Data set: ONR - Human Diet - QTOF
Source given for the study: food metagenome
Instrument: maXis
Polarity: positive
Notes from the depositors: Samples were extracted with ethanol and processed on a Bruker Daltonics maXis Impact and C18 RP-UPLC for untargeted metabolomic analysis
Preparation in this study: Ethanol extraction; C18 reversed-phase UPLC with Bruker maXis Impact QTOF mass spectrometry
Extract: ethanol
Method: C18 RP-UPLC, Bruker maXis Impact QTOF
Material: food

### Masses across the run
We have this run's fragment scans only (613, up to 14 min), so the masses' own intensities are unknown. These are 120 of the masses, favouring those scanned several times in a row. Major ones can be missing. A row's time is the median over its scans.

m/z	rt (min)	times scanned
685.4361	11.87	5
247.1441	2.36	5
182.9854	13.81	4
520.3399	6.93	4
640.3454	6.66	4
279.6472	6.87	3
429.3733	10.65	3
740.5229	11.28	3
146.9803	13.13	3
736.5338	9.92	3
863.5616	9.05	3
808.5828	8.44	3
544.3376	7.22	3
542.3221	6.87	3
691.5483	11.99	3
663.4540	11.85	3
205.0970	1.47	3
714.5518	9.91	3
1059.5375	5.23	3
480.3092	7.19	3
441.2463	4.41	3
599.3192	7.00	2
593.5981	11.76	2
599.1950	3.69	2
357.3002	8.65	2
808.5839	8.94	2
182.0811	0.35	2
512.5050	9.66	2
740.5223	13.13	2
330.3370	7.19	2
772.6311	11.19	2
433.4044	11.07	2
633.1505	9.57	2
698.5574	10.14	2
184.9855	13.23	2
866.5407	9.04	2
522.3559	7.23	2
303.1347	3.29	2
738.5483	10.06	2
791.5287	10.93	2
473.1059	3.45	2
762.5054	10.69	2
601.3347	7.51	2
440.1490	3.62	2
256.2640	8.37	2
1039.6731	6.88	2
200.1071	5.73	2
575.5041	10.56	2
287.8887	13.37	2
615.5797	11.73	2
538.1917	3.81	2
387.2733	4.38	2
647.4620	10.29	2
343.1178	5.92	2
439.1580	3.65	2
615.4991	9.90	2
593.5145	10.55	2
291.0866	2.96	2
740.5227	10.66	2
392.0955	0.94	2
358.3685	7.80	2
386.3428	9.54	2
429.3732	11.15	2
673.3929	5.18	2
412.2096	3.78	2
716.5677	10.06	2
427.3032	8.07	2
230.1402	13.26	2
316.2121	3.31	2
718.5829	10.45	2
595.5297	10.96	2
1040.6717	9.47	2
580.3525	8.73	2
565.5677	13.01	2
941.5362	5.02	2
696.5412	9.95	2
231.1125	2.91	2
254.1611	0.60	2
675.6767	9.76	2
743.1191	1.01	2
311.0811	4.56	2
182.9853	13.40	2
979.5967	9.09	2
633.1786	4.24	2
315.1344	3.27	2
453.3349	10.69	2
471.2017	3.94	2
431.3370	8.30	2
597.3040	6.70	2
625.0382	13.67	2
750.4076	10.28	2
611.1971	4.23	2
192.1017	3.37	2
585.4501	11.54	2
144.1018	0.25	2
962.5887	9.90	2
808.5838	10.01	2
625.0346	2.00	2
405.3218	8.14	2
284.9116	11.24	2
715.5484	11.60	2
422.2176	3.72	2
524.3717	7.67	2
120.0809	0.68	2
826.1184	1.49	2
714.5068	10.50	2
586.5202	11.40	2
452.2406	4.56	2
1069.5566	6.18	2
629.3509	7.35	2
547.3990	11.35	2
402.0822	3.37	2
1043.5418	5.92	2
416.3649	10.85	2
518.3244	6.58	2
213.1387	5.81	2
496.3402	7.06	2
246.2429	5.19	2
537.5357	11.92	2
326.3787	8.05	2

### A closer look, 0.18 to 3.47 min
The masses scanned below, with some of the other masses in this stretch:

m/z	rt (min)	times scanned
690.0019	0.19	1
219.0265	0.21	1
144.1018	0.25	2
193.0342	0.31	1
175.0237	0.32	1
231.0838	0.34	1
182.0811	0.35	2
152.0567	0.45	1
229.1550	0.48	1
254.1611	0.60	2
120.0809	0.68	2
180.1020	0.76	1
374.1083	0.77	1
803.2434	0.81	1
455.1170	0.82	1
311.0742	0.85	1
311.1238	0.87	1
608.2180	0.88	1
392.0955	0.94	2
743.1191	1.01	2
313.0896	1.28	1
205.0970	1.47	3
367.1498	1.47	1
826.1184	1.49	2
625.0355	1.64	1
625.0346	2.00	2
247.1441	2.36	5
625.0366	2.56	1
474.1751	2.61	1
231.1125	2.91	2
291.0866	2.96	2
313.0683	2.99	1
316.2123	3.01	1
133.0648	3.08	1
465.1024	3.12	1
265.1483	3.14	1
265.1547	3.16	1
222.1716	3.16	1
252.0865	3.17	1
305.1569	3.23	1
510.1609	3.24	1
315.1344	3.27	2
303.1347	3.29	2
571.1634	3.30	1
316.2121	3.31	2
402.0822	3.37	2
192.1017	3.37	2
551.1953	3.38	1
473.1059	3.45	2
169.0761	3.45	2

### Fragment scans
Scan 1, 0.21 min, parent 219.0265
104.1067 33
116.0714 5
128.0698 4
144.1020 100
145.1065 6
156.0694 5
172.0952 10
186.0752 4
Tentative composition C9H8NaO5+. Another ion of the same compound would help confirm this. Much of the strong signal is not assigned to this ion.

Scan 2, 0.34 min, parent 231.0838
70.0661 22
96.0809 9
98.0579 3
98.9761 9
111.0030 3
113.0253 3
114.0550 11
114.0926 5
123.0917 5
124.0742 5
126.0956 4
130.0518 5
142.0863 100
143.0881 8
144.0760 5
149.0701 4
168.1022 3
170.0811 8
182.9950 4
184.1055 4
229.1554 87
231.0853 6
Small ions: 123.0917 C7H11N2+, 114.0550 C5H8NO2+, 96.0809 C6H10N+. No formula scored well. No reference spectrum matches.

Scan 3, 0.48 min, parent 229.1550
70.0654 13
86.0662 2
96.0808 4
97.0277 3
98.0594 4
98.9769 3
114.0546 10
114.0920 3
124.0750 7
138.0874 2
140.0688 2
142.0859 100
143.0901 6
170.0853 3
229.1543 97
[M]+ of C11H21N2O3; best candidate, uncertain: Tmap, CC(C(=O)N1CCCC1C(=O)[O-])[N+](C)(C)C.
Chance of each structure: 0.67 Tmap, CC(C(=O)N1CCCC1C(=O)[O-])[N+](C)(C)C as [M]+; 0.03 C[N+](C)(C)CCC(=O)N1CCCC1C(=O)O as [M]+ (in silico); 0.30 something else
Peak assignments: 229.1543 C11H21N2O3+ precursor; 142.0859 C7H12NO2+ (C4H9NO lost); 124.0750 C7H10NO+; 114.0546 C5H8NO2+; 70.0654 C4H8N+

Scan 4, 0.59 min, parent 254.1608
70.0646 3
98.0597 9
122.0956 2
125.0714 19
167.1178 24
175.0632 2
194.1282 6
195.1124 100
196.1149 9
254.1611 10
[M+H]+ of C11H19N5O2; a weak lead is Verpacamide A, NC(N)=NCCCC1NC(=O)C2CCCN2C1=O or something close to it. Class: Carboxylic acids and derivatives.
Peak assignments: 254.1611 C11H20N5O2+ precursor; 195.1124 C10H15N2O2+ (CH5N3 lost); 194.1282 C10H16N3O+ (CH4N2O lost); 167.1178 C9H15N2O+ (C2H5N3O lost); 125.0714 C6H9N2O+; 98.0597 C5H8NO+

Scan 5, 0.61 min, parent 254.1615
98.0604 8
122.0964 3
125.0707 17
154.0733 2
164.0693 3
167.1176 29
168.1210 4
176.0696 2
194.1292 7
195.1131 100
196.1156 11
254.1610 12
[M+H]+ of C11H19N5O2; a weak lead is Verpacamide A, NC(N)=NCCCC1NC(=O)C2CCCN2C1=O or something close to it.
Peak assignments: 254.1610 C11H20N5O2+ precursor; 195.1131 C10H15N2O2+ (CH5N3 lost); 194.1292 C10H16N3O+ (CH4N2O lost); 167.1176 C9H15N2O+ (C2H5N3O lost); 125.0707 C6H9N2O+; 98.0604 C5H8NO+

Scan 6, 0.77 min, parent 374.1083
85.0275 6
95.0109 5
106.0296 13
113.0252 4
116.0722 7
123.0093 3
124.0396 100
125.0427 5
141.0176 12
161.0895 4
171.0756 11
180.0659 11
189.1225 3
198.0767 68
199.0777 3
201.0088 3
Neutral losses: C6H8O6 to 198.0767. Small ions: 124.0396 C6H6NO2+. No formula scored well. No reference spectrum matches.

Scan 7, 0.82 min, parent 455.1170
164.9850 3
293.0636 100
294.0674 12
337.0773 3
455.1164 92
C18H24NaO12+; most likely C18H24O12 as [M+Na]+. No structure assigned. A better scan would help confirm this.
Chance of each structure for C18H24O12 [M+Na]+: 0.23 Griselinoside, COC(=O)C1=COC(OC2OC(CO)C(O)C(O)C2O)C2C(C(=O)OC)CC(=O)C12; 0.08 Asperulosidic acid, CC(=O)OCC1=CC(O)C2C(C(=O)O)=COC(OC3OC(CO)C(O)C(O)C3O)C12; 0.69 something else
Peak assignments: 455.1164 C18H24NaO12+ precursor; 293.0636 C12H14NaO7+

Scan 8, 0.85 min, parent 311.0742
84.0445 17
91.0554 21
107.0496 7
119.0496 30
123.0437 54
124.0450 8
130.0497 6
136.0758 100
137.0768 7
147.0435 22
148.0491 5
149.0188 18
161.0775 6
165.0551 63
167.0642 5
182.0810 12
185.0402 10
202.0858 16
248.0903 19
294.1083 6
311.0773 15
Tentative composition C12H16NaO8+.

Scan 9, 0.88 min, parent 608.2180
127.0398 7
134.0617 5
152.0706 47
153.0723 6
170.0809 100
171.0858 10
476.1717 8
Small ions: 170.0809 C8H12NO3+, 152.0706 C8H10NO2+. No formula scored well. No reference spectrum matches.

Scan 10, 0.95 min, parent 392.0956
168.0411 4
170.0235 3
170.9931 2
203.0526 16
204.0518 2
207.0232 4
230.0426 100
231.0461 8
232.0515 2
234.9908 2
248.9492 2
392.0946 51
C16H19NNaO9+; most likely C16H19NO9 as [M+Na]+. No structure assigned.
Chance of each structure for C16H19NO9 [M+Na]+: 0.16 O=C(O)CC1(OC2OC(CO)C(O)C(O)C2O)C(=O)Nc2ccccc21; 0.84 something else
Peak assignments: 392.0946 C16H19NNaO9+ precursor; 230.0426 C10H9NNaO4+; 203.0526 C6H12NaO6+

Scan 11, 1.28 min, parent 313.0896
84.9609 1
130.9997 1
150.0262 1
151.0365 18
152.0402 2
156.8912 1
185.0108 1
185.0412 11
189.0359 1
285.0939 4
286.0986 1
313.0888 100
C12H18NaO8+; most likely C12H18O8 as [M+Na]+. No structure assigned. Class: Organooxygen compounds.
Chance of each structure for C12H18O8 [M+Na]+: 0.46 2,5-dimethyl-4-hydroxy-3(2H)-furanone beta-glucopyranoside, CC1=C(OC2OC(CO)C(O)C(O)C2O)C(=O)C(C)O1; 0.04 CC1=C(OC2OC(CO)C(O)C(O)C2O)OC(C)C1=O; 0.50 something else
Peak assignments: 313.0888 C12H18NaO8+ precursor; 285.0939 C11H18NaO7+ (CO lost); 185.0412 C6H10NaO5+; 151.0365 C6H8NaO3+

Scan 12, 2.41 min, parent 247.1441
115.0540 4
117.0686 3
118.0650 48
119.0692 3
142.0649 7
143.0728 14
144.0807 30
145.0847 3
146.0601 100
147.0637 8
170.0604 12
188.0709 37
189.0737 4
Composition C14H19N2O2+; not identified further.
Peak assignments: 188.0709 C11H10NO2+ (C3H9N lost); 170.0604 C11H8NO+; 146.0601 C9H8NO+; 144.0807 C10H10N+; 143.0728 C10H9N+•; 142.0649 C10H8N+; 118.0650 C8H8N+

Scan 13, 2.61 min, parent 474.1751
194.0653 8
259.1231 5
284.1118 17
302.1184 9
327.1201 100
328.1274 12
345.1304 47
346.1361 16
[M+H]+ of C20H23N7O7, probably Folinic acid, Nc1nc(=O)c2c([nH]1)NCC(CNc1ccc(C(=O)NC(CCC(=O)O)C(=O)O)cc1)N2C=O.
Chance of each structure for C20H23N7O7 [M+H]+: 0.74 Folinic acid, Nc1nc(=O)c2c([nH]1)NCC(CNc1ccc(C(=O)NC(CCC(=O)O)C(=O)O)cc1)N2C=O; 0.05 CN1C(=O)c2nc(N)nc(=O)n2CC1CNc1ccc(C(=O)NC(CCC(=O)O)C(=O)O)cc1; 0.03 10-Formyltetrahydrofolate, Nc1nc2c(c(=O)[nH]1)NC(CN(C=O)c1ccc(C(=O)NC(CCC(=O)O)C(=O)O)cc1)CN2; 0.18 something else
Peak assignments: 345.1304 C15H17N6O4+; 327.1201 C15H15N6O3+ (piece *C(=O)c1ccc(NCC2CNc3[nH]c(N)nc(=O)c3N2C=O)cc1); 284.1118 C11H16N4O5+•; 194.0653 C6H12NO6+

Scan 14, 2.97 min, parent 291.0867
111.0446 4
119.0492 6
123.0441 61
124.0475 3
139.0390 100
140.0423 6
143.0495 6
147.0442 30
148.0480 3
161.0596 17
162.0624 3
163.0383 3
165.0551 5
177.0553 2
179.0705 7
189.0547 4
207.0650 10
[M+H]+, C15H14O6, Oc1cc(O)c2c(c1)OC(c1ccc(O)c(O)c1)C(O)C2, epicatechin [level 2] The isomer 3`,4,4`,5,7-Pentahydroxyflavan (Oc1cc(O)c2c(c1)OC(c1ccc(O)c(O)c1)CC2O) fits about as well.
Peak assignments: 207.0650 C11H11O4+ (C4H4O2 lost); 189.0547 C11H9O3+; 179.0705 C10H11O3+; 177.0553 C10H9O3+; 165.0551 C9H9O3+; 163.0383 C9H7O3+; 161.0596 C10H9O2+; 147.0442 C9H7O2+; 143.0495 C10H7O+; 139.0390 C7H7O3+; 123.0441 C7H7O2+; 119.0492 C8H7O+; 111.0446 C6H7O2+

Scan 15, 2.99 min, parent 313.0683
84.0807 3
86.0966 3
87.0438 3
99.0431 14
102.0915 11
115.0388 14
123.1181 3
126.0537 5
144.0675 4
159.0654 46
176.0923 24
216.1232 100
Comes out with scan 14, and together they fit one molecule, C15H14O6, as [M+H]+ there and [M+Na]+ here. That would make the ion C15H14NaO6+.

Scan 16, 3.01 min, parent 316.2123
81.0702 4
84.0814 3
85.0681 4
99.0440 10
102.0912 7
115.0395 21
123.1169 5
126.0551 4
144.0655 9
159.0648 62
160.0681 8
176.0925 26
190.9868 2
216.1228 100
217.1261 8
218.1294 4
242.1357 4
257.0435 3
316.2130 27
[M+H]+ of C16H29NO5; best candidate, uncertain: COC(=O)CCC(=O)OCCN1C(C)(C)CC(O)CC1(C)C.
Chance of each structure for C16H29NO5 [M+H]+: 0.64 COC(=O)CCC(=O)OCCN1C(C)(C)CC(O)CC1(C)C; 0.06 C=C(CC(=O)OC)OOCCN1C(C)(C)CC(O)CC1(C)C; 0.03 COC(=O)CCC(=O)OCCN1C(C)(C)CCC(O)C1(C)C; 0.27 something else
Peak assignments: 316.2130 C16H30NO5+ precursor; 216.1228 C10H18NO4+; 176.0925 C7H14NO4+; 159.0648 C7H11O4+; 144.0655 C6H10NO3+; 123.1169 C9H15+; 115.0395 C5H7O3+; 102.0912 C5H12NO+; 99.0440 C5H7O2+

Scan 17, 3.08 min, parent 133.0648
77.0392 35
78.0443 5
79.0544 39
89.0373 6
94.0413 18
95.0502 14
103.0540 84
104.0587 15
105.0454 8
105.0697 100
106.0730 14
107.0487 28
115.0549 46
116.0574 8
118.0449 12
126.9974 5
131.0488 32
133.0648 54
Composition C9H9O+; not identified further.
Chance of each structure for C9H8O [M+H]+: 0.17 2H-1-Benzopyran, C1=Cc2ccccc2OC1; 0.08 4-prop-2-ynylphenol, C#CCc1ccc(O)cc1; 0.75 something else
Peak assignments: 133.0648 C9H9O+ precursor; 115.0549 C9H7+ (H2O lost); 107.0487 C7H7O+ (C2H2 lost); 105.0697 C8H9+ (CO lost); 103.0540 C8H7+ (CH2O lost); 94.0413 C6H6O+•; 79.0544 C6H7+ (C3H2O lost); 77.0392 C6H5+ (C3H4O lost)

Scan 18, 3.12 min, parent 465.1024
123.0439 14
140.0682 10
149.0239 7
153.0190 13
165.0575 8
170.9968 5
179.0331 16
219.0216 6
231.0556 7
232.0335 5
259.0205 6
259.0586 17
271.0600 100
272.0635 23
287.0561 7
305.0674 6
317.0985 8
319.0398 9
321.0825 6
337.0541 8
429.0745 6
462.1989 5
Composition C21H21O12+; not identified further.
Peak assignments: 287.0561 C15H11O6+; 271.0600 C15H11O5+; 179.0331 C9H7O4+; 153.0190 C7H5O4+; 149.0239 C8H5O3+; 123.0439 C7H7O2+

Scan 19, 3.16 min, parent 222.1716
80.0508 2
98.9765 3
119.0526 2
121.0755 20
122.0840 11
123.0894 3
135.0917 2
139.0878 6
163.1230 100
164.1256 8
C11H20N5+; most likely C11H19N5 as [M+H]+. No structure assigned. Class: Diazines.
Peak assignments: 163.1230 C10H15N2+ (CH5N3 lost); 122.0840 C7H10N2+•; 121.0755 C7H9N2+

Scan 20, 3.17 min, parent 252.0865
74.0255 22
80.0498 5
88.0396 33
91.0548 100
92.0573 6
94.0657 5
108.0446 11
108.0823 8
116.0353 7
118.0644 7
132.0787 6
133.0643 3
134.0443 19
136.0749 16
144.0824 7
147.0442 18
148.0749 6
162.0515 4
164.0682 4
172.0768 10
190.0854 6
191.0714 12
[M+H]+ of C12H13NO5, probably Phenylacetylaspartic acid, O=C(O)CC(NC(=O)Cc1ccccc1)C(=O)O.
Chance of each structure for C12H13NO5 [M+H]+: 0.74 Phenylacetylaspartic acid, O=C(O)CC(NC(=O)Cc1ccccc1)C(=O)O; 0.26 something else
Peak assignments: 190.0854 C11H12NO2+ (CH2O3 lost); 148.0749 C9H10NO+; 147.0442 C9H7O2+; 136.0749 C8H10NO+ (piece *NC(=O)Cc1ccccc1); 134.0443 C4H8NO4+ (piece *NC(CC(=O)O)C(=O)O); 118.0644 C8H8N+; 108.0446 C6H6NO+; 94.0657 C6H8N+; 91.0548 C7H7+ benzyl/tropylium; 88.0396 C3H6NO2+; 80.0498 C5H6N+

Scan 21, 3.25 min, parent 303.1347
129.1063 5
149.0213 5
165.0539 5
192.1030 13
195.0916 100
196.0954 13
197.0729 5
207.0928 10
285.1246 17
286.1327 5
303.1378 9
Tentative composition C16H19N2O4+. A better scan would help confirm this.
Peak assignments: 195.0916 C13H11N2+; 165.0539 C9H9O3+

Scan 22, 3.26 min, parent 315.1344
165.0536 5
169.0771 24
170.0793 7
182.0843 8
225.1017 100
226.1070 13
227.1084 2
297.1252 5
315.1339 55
Neutral losses: C6H10O4 to 169.0771. Formula candidates: C17H19N2O4+, score 0.92. The first would be C17H18N2O4 as [M+H]+. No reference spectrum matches.

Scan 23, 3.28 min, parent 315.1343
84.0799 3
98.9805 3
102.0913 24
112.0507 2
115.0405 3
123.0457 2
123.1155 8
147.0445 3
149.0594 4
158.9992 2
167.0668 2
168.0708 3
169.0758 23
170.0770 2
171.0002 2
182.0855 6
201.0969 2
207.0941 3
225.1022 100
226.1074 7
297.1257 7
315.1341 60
Tentative composition C17H19N2O4+. The call may need more than this one scan.
Peak assignments: 315.1341 C17H19N2O4+ precursor; 225.1022 C14H13N2O+ (C3H6O3 lost); 169.0758 C11H9N2+; 149.0594 C9H9O2+; 102.0913 C5H12NO+

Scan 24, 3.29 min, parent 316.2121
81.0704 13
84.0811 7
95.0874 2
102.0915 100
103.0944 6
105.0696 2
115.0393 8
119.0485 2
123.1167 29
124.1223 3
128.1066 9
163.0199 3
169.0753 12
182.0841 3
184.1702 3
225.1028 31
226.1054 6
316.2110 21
C16H30NO5+; most likely C16H29NO5 as [M+H]+. No structure assigned.
Chance of each structure for C16H29NO5 [M+H]+: 0.11 COC(=O)CCC(=O)OCCN1C(C)(C)CC(O)CC1(C)C; 0.03 CC1(C)CC(OC(=O)CCCC(=O)O)CC(C)(C)N1CCO (in silico); 0.03 COC(=O)CCC(=O)OC1CC(C)(C)N(CCO)C(C)(C)C1 (in silico); 0.83 something else
Peak assignments: 316.2110 C16H30NO5+ precursor; 128.1066 C7H14NO+; 123.1167 C9H15+; 115.0393 C5H7O3+; 102.0915 C5H12NO+; 84.0811 C5H10N+; 81.0704 C6H9+

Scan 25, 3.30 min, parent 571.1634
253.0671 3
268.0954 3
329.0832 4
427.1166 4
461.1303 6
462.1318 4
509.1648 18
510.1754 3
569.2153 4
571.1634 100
Tentative composition C23H32NaO15+. A better scan would help confirm this.
Peak assignments: 571.1634 C23H32NaO15+ precursor; 509.1648 C22H30NaO12+ (CH2O3 lost); 461.1303 C19H25O13+; 329.0832 C12H18NaO9+

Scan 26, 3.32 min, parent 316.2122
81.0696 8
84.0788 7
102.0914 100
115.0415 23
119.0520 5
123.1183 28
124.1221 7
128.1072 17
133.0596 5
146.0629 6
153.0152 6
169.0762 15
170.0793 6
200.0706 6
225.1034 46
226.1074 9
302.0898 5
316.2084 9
C16H30NO5+; most likely C16H29NO5 as [M+H]+. No structure assigned. A better scan would help confirm this.
Chance of each structure for C16H29NO5 [M+H]+: 0.09 COC(=O)CCC(=O)OCCN1C(C)(C)CC(O)CC1(C)C; 0.03 CC1(C)CC(OC(=O)CCCC(=O)O)CC(C)(C)N1CCO (in silico); 0.88 something else
Peak assignments: 316.2084 C16H30NO5+ precursor; 128.1072 C7H14NO+; 115.0415 C8H5N+•; 102.0914 C5H12NO+; 81.0696 C6H9+

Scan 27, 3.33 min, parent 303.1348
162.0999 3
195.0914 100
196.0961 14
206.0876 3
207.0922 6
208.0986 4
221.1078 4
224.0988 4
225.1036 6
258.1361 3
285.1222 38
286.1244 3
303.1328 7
[M+H]+ of C16H18N2O4; best candidate, uncertain: Aspergillspin B, OCC(O)C(O)CC(O)c1nccc2c1[nH]c1ccccc12.
Chance of each structure for C16H18N2O4 [M+H]+: 0.63 Aspergillspin B, OCC(O)C(O)CC(O)c1nccc2c1[nH]c1ccccc12; 0.37 something else
Peak assignments: 303.1328 C16H19N2O4+ precursor; 221.1078 C15H13N2+; 207.0922 C14H11N2+; 195.0914 C13H11N2+

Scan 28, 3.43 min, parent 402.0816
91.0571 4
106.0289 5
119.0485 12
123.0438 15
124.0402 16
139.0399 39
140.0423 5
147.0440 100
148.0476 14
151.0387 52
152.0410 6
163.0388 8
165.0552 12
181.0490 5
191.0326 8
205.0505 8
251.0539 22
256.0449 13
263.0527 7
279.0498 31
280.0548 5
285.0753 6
Tentative composition C19H16NO9+.
Peak assignments: 285.0753 C16H13O5+; 279.0498 C13H11O7+; 256.0449 C10H10NO7+; 205.0505 C11H9O4+; 181.0490 C9H9O4+; 165.0552 C9H9O3+; 163.0388 C9H7O3+; 151.0387 C8H7O3+; 147.0440 C9H7O2+; 139.0399 C7H7O3+; 124.0402 C6H6NO2+; 123.0438 C7H7O2+; 119.0485 C8H7O+; 106.0289 C6H4NO+

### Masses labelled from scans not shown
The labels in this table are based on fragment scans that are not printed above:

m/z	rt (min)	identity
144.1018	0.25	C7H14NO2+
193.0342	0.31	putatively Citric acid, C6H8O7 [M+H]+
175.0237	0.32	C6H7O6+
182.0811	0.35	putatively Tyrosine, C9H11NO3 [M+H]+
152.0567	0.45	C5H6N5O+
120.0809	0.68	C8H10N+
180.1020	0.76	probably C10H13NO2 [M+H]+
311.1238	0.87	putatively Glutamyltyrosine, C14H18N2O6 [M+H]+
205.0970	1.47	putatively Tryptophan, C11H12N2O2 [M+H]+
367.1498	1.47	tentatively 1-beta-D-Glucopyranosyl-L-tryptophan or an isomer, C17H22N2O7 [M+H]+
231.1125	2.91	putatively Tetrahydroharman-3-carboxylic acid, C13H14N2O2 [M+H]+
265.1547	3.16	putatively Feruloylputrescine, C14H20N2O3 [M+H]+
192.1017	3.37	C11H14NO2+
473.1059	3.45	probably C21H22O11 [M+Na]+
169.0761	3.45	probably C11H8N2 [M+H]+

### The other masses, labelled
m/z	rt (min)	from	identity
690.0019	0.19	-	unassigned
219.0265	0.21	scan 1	tentatively C9H8NaO5+ (the spectrum may be mixed)
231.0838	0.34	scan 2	unassigned
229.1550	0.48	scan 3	tentatively Tmap, C11H21N2O3 [M]+
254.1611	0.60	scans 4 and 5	tentatively Verpacamide A or an isomer, C11H19N5O2 [M+H]+
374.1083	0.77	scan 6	unassigned
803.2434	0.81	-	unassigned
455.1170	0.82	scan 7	probably C18H24O12 [M+Na]+
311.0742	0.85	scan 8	tentatively C12H16NaO8+
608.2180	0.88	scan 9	unassigned
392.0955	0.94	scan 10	probably C16H19NO9 [M+Na]+
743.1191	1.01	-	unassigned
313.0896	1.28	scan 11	probably C12H18O8 [M+Na]+
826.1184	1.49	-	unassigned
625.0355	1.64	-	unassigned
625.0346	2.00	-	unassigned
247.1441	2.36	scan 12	C14H19N2O2+
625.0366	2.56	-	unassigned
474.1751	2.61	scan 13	likely Folinic acid, C20H23N7O7 [M+H]+
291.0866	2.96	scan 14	putatively epicatechin or an isomer, C15H14O6 [M+H]+
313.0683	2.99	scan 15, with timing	probably [M+Na]+ of the molecule that gives 291.0866 (putatively epicatechin or an isomer)
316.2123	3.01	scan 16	tentatively COC(=O)CCC(=O)OCCN1C(C)(C)CC(O)CC1(C)C, C16H29NO5 [M+H]+, usually a lab contaminant
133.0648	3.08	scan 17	C9H9O+
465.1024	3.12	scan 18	C21H21O12+
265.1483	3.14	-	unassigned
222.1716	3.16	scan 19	probably C11H19N5 [M+H]+
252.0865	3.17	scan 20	likely Phenylacetylaspartic acid, C12H13NO5 [M+H]+
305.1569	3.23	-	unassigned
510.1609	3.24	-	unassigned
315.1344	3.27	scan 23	tentatively C17H19N2O4+
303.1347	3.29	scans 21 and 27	tentatively Aspergillspin B, C16H18N2O4 [M+H]+
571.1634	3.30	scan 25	tentatively C23H32NaO15+
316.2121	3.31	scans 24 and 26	probably C16H29NO5 [M+H]+
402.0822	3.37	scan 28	tentatively C19H16NO9+
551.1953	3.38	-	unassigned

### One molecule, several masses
- At 2.96 min, 2 masses probably come from one molecule, putatively epicatechin or an isomer (C15H14O6): 291.0866 [M+H]+ and 313.0683 [M+Na]+.